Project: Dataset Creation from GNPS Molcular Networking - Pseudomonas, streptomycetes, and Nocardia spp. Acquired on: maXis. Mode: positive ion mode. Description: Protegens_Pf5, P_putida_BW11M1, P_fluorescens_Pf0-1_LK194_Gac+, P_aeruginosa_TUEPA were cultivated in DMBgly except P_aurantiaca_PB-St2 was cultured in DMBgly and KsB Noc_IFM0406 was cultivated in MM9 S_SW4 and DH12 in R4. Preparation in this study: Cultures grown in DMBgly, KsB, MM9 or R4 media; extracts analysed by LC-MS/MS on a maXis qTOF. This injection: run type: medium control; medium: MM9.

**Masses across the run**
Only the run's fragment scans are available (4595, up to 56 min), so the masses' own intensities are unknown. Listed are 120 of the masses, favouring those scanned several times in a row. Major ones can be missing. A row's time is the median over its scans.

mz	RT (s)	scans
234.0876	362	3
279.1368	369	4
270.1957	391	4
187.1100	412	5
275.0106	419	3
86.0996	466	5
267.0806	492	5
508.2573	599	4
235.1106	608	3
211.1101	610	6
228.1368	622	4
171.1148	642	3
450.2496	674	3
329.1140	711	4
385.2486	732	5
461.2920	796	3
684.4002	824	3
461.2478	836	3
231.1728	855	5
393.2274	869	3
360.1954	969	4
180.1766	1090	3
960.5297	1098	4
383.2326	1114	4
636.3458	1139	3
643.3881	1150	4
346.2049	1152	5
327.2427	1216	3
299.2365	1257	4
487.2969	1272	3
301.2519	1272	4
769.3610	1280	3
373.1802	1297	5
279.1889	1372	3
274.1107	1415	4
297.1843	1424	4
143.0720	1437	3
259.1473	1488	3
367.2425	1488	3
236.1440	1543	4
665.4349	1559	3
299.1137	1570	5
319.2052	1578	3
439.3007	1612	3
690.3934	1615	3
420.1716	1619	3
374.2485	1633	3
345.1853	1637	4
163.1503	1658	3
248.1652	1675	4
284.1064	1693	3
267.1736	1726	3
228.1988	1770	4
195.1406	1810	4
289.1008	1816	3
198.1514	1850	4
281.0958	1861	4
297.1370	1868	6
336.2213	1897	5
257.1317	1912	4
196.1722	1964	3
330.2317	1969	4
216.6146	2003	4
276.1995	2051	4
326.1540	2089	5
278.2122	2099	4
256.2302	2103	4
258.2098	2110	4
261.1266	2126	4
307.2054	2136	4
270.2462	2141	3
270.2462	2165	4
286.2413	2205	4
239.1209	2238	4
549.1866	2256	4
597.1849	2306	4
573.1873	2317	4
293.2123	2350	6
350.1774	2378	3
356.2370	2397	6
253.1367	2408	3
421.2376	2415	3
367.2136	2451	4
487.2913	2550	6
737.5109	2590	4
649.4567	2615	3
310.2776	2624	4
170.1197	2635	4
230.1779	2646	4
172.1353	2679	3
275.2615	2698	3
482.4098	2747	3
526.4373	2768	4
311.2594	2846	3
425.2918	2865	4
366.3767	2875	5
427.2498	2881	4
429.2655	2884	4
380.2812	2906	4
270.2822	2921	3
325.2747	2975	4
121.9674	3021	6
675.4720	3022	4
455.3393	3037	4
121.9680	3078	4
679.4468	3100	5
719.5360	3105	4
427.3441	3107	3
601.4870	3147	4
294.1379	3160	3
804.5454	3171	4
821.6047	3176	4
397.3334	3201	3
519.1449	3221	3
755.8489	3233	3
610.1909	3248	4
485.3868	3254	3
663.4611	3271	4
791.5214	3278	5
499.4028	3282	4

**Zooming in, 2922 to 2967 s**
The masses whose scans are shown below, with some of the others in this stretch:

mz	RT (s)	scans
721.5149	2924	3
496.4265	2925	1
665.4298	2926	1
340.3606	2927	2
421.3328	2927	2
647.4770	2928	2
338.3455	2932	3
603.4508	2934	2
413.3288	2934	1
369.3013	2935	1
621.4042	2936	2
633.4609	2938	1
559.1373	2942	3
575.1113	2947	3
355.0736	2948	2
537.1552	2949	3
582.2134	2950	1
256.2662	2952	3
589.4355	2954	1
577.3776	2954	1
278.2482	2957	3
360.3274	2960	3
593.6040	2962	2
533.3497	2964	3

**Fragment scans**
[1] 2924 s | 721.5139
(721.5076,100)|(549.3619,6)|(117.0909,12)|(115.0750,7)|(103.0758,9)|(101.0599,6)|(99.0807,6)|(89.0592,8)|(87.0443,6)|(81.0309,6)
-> Tentative composition C36H74NaO12+.
Peak assignments:
81.0309: C3H6NaO+
87.0443: C4H7O2+
89.0592: C4H9O2+
99.0807: C6H11O+
101.0599: C5H9O2+
103.0758: C5H11O2+
115.0750: C6H11O2+
117.0909: C6H13O2+
549.3619: C26H54NaO10+
721.5076: C36H74NaO12+ (precursor)

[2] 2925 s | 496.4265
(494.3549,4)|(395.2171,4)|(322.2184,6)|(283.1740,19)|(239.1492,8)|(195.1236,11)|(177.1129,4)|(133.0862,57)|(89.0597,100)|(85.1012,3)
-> Ion C26H58NO7+, likely [M+NH4]+ of C26H54O7; structure open.
Peak assignments:
195.1236: C8H19O5+
239.1492: C10H23O6+

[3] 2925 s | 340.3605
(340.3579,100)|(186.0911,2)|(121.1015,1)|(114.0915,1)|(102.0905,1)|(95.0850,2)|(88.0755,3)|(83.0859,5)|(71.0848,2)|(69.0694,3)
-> Ion C22H46NO+, likely [M+H]+ of C22H45NO; structure open.
Candidates for C22H45NO [M+H]+, with the chance of each:
Docosanamide, CCCCCCCCCCCCCCCCCCCCCC(N)=O 0.21
something else 0.79
Peak assignments:
69.0694: C5H9+
71.0848: C5H11+
83.0859: C6H11+
88.0755: C4H10NO+
95.0850: C7H11+
102.0905: C5H12NO+
114.0915: C6H12NO+
121.1015: C9H13+
340.3579: C22H46NO+ (precursor)

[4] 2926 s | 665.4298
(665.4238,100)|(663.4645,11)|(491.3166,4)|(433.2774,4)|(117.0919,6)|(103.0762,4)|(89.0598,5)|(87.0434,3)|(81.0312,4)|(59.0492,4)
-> By mass alone: 89.0598 C4H9O2+, 59.0492 C3H7O+. Formula: undetermined. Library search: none.

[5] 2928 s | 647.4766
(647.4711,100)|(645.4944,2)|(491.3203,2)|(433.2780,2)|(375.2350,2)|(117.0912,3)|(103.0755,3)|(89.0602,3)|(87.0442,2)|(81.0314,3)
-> By mass alone: 117.0912 C6H13O2+, 103.0755 C5H11O2+, 89.0602 C4H9O2+, 87.0442 C4H7O2+. Formula: undetermined. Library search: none.

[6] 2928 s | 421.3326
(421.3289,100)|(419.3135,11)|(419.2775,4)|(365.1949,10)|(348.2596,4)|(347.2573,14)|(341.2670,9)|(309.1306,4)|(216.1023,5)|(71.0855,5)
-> By mass alone: 71.0855 C5H11+. Formula: undetermined. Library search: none.

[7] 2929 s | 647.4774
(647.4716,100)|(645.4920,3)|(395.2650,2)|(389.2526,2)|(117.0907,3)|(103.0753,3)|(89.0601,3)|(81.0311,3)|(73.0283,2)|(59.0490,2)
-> By mass alone: 103.0753 C5H11O2+, 89.0601 C4H9O2+, 73.0283 C3H5O2+, 59.0490 C3H7O+. Formula: undetermined. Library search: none.

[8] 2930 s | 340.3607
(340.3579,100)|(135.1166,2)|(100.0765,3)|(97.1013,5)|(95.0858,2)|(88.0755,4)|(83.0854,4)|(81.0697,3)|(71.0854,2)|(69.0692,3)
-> Ion C22H46NO+, likely [M+H]+ of C22H45NO; structure open.
Candidates for C22H45NO [M+H]+, with the chance of each:
Docosanamide, CCCCCCCCCCCCCCCCCCCCCC(N)=O 0.21
something else 0.79
Peak assignments:
69.0692: C5H9+
71.0854: C5H11+
81.0697: C6H9+
83.0854: C6H11+
88.0755: C4H10NO+
95.0858: C7H11+
97.1013: C7H13+
100.0765: C5H10NO+
135.1166: C10H15+
340.3579: C22H46NO+ (precursor)

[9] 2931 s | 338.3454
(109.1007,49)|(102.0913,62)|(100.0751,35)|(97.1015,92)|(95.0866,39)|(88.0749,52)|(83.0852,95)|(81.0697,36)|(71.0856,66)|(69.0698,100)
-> Tentatively the lipid FA 22:1 amide (C22H43NO, [M+H]+).
Peak assignments:
69.0698: C5H9+
71.0856: C5H11+
81.0697: C6H9+
83.0852: C6H11+
88.0749: C4H10NO+
95.0866: C7H11+
97.1015: C7H13+
100.0751: C5H10NO+
102.0913: C5H12NO+
109.1007: C8H13+

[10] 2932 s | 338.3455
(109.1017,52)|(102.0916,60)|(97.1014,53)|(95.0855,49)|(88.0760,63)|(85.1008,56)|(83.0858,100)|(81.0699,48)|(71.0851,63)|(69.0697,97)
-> Probably FA 22:1 amide, C22H43NO, as [M+H]+.
Peak assignments:
69.0697: C5H9+
71.0851: C5H11+
81.0699: C6H9+
83.0858: C6H11+
85.1008: C6H13+
88.0760: C4H10NO+
95.0855: C7H11+
97.1014: C7H13+
102.0916: C5H12NO+
109.1017: C8H13+

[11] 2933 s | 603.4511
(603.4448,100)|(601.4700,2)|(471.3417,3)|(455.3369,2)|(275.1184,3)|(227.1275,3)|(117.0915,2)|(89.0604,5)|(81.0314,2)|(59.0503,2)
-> By mass alone: 117.0915 C6H13O2+, 89.0604 C4H9O2+. Formula: undetermined. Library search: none.

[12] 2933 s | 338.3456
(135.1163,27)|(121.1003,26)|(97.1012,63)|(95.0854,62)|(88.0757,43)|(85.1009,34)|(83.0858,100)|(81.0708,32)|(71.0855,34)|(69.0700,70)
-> Ion C22H44NO+, likely [M+H]+ of C22H43NO; structure open.
Peak assignments:
69.0700: C5H9+
71.0855: C5H11+
81.0708: C6H9+
83.0858: C6H11+
85.1009: C6H13+
88.0757: C4H10NO+
95.0854: C7H11+
97.1012: C7H13+
135.1163: C10H15+

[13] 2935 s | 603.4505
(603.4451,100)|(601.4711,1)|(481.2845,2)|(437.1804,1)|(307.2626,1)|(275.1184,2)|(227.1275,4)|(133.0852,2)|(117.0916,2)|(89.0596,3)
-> By mass alone: 117.0916 C6H13O2+, 89.0596 C4H9O2+. Formula: undetermined. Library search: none.

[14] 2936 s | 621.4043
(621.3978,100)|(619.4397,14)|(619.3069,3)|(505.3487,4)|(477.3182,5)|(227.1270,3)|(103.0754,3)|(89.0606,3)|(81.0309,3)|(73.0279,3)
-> By mass alone: 103.0754 C5H11O2+, 73.0279 C3H5O2+. Formula: undetermined. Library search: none.

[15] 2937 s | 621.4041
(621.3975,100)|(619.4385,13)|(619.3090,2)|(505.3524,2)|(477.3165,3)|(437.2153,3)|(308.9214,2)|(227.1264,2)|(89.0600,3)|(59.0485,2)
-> By mass alone: 89.0600 C4H9O2+. Formula: undetermined. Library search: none.

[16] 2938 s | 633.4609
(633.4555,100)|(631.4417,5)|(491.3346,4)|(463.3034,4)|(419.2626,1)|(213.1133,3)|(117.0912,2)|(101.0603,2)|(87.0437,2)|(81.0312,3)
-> By mass alone: 117.0912 C6H13O2+, 101.0603 C5H9O2+, 87.0437 C4H7O2+. Formula: undetermined. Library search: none.

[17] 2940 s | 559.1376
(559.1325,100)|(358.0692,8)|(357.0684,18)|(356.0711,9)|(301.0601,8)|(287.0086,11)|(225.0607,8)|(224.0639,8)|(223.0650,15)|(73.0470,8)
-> Formula: undetermined. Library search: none.

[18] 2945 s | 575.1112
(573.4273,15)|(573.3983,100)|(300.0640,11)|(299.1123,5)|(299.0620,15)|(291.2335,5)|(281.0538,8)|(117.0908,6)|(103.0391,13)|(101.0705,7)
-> By mass alone: 117.0908 C6H13O2+, 103.0391 C4H7O3+, 101.0705 C4H9N2O+. Formula: undetermined. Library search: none.

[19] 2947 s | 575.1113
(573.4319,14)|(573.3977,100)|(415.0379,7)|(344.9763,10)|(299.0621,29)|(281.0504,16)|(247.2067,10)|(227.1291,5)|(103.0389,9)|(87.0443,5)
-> By mass alone: 103.0389 C4H7O3+, 87.0443 C4H7O2+. Formula: undetermined. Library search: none.

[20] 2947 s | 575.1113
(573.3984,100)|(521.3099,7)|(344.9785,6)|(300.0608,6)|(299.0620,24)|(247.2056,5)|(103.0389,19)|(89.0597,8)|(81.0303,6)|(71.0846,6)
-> By mass alone: 103.0389 C4H7O3+, 89.0597 C4H9O2+. Formula: undetermined. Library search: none.

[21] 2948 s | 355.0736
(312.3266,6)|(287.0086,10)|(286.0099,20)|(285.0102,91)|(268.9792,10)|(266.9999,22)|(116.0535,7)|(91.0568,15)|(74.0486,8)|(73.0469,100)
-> Reads as siloxane background ion.

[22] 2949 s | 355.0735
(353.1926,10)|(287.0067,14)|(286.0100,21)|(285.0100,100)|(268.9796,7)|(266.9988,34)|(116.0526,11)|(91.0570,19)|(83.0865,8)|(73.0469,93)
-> Reads as siloxane background ion.

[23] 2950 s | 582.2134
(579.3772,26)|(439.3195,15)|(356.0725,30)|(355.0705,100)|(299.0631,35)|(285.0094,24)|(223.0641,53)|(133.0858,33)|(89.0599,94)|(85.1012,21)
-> By mass alone: 133.0858 C6H13O3+, 89.0599 C4H9O2+, 85.1012 C6H13+. Formula: undetermined. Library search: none.

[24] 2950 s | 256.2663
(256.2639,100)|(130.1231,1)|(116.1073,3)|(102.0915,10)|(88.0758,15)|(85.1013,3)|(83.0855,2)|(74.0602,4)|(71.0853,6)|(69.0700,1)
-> Likely Palmitamide, CCCCCCCCCCCCCCCC(N)=O or a close isomer (C16H33NO, [M+H]+).
Peak assignments:
69.0700: C5H9+
71.0853: C5H11+
74.0602: C3H8NO+
83.0855: C6H11+
85.1013: C6H13+
88.0758: C4H10NO+
102.0915: C5H12NO+
116.1073: C6H14NO+
130.1231: C7H16NO+
256.2639: C16H34NO+ (precursor)

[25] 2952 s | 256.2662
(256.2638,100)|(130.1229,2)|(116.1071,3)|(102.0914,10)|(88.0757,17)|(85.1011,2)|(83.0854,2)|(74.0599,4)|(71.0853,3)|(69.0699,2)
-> Likely Palmitamide, CCCCCCCCCCCCCCCC(N)=O or a close isomer (C16H33NO, [M+H]+).
Peak assignments:
69.0699: C5H9+
71.0853: C5H11+
74.0599: C3H8NO+
83.0854: C6H11+
85.1011: C6H13+
88.0757: C4H10NO+
102.0914: C5H12NO+
116.1071: C6H14NO+
130.1229: C7H16NO+
256.2638: C16H34NO+ (precursor)

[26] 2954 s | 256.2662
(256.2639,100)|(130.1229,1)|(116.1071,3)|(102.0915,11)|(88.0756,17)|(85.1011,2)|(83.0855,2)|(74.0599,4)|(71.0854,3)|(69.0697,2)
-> Likely Palmitamide, CCCCCCCCCCCCCCCC(N)=O or a close isomer (C16H33NO, [M+H]+). Class: Fatty Acyls.
Peak assignments:
69.0697: C5H9+
71.0854: C5H11+
74.0599: C3H8NO+
83.0855: C6H11+
85.1011: C6H13+
88.0756: C4H10NO+
102.0915: C5H12NO+
116.1071: C6H14NO+
130.1229: C7H16NO+
256.2639: C16H34NO+ (precursor)

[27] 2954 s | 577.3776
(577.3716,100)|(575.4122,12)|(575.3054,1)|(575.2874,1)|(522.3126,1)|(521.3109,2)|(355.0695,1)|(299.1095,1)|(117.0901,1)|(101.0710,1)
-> Precursor loses C4H8 to 521.3109. By mass alone: 101.0710 C4H9N2O+. Formula: undetermined. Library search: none.

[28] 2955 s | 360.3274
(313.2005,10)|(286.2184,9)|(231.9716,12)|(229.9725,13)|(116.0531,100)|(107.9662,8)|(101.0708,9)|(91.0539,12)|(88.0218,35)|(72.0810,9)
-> Composition C22H43NNaO+; not identified further. This ion alone may not settle the call. Much of the strong signal is not assigned to this ion.

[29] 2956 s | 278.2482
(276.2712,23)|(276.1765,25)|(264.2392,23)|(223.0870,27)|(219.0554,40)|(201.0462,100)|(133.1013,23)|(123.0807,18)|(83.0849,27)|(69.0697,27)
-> Composition C16H33NNaO+; not identified further. This ion alone may not settle the call. Much of the strong signal is not assigned to this ion.

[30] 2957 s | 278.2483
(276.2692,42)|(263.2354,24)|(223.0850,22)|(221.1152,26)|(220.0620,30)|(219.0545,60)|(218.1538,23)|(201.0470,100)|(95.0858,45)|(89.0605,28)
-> Composition C16H33NNaO+; not identified further. This ion alone may not settle the call. Much of the strong signal is not assigned to this ion.

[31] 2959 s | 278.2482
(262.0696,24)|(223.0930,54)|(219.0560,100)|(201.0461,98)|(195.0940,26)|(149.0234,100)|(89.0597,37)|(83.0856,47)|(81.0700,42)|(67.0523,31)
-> Tentative composition C16H33NNaO+. This ion alone may not settle the call. Much of the strong signal is not assigned to this ion.

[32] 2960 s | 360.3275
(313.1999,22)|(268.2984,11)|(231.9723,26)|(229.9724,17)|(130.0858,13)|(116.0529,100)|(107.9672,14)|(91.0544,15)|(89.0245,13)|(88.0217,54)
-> Composition C22H43NNaO+; not identified further. This ion alone may not settle the call. Much of the strong signal is not assigned to this ion.

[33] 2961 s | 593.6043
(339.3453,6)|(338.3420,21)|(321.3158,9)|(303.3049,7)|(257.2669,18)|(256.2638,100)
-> Composition C38H77N2O2+; not identified further.
Peak assignments:
256.2638: C16H34NO+
303.3049: C22H39+
321.3158: C22H41O+
338.3420: C22H44NO+

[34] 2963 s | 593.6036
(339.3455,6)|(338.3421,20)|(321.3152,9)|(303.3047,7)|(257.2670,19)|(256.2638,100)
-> Composition C38H77N2O2+; not identified further.
Peak assignments:
256.2638: C16H34NO+
303.3047: C22H39+
321.3152: C22H41O+
338.3421: C22H44NO+

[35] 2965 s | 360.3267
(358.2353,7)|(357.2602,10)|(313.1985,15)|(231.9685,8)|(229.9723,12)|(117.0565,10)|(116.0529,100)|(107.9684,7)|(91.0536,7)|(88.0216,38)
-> Composition C22H43NNaO+; not identified further. This ion alone may not settle the call. Much of the strong signal is not assigned to this ion.

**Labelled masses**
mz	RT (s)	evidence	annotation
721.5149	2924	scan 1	tentatively C36H74NaO12+
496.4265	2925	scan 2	probably C26H54O7 [M+NH4]+
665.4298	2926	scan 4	not assigned
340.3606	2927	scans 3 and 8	probably C22H45NO [M+H]+
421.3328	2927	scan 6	not assigned
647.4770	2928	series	likely an ethoxylated polymer, one of a series with steps of C2H4O
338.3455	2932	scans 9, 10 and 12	likely FA 22:1 amide, C22H43NO [M+H]+, usually a lab contaminant
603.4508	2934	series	likely an ethoxylated polymer, one of a series with steps of C2H4O
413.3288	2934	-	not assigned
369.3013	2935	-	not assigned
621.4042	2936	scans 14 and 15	not assigned
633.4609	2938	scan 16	not assigned
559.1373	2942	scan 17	not assigned
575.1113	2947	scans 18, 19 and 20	not assigned
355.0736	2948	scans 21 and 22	probably a siloxane background ion
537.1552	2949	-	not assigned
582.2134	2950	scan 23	not assigned
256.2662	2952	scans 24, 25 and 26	likely Palmitamide or an isomer, C16H33NO [M+H]+, usually a lab contaminant
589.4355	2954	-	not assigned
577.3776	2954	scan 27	not assigned
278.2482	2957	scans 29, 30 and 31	probably C16H33NNaO+ (the spectrum may be mixed)
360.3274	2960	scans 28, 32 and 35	probably C22H43NNaO+ (the spectrum may be mixed)
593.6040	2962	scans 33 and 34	C38H77N2O2+
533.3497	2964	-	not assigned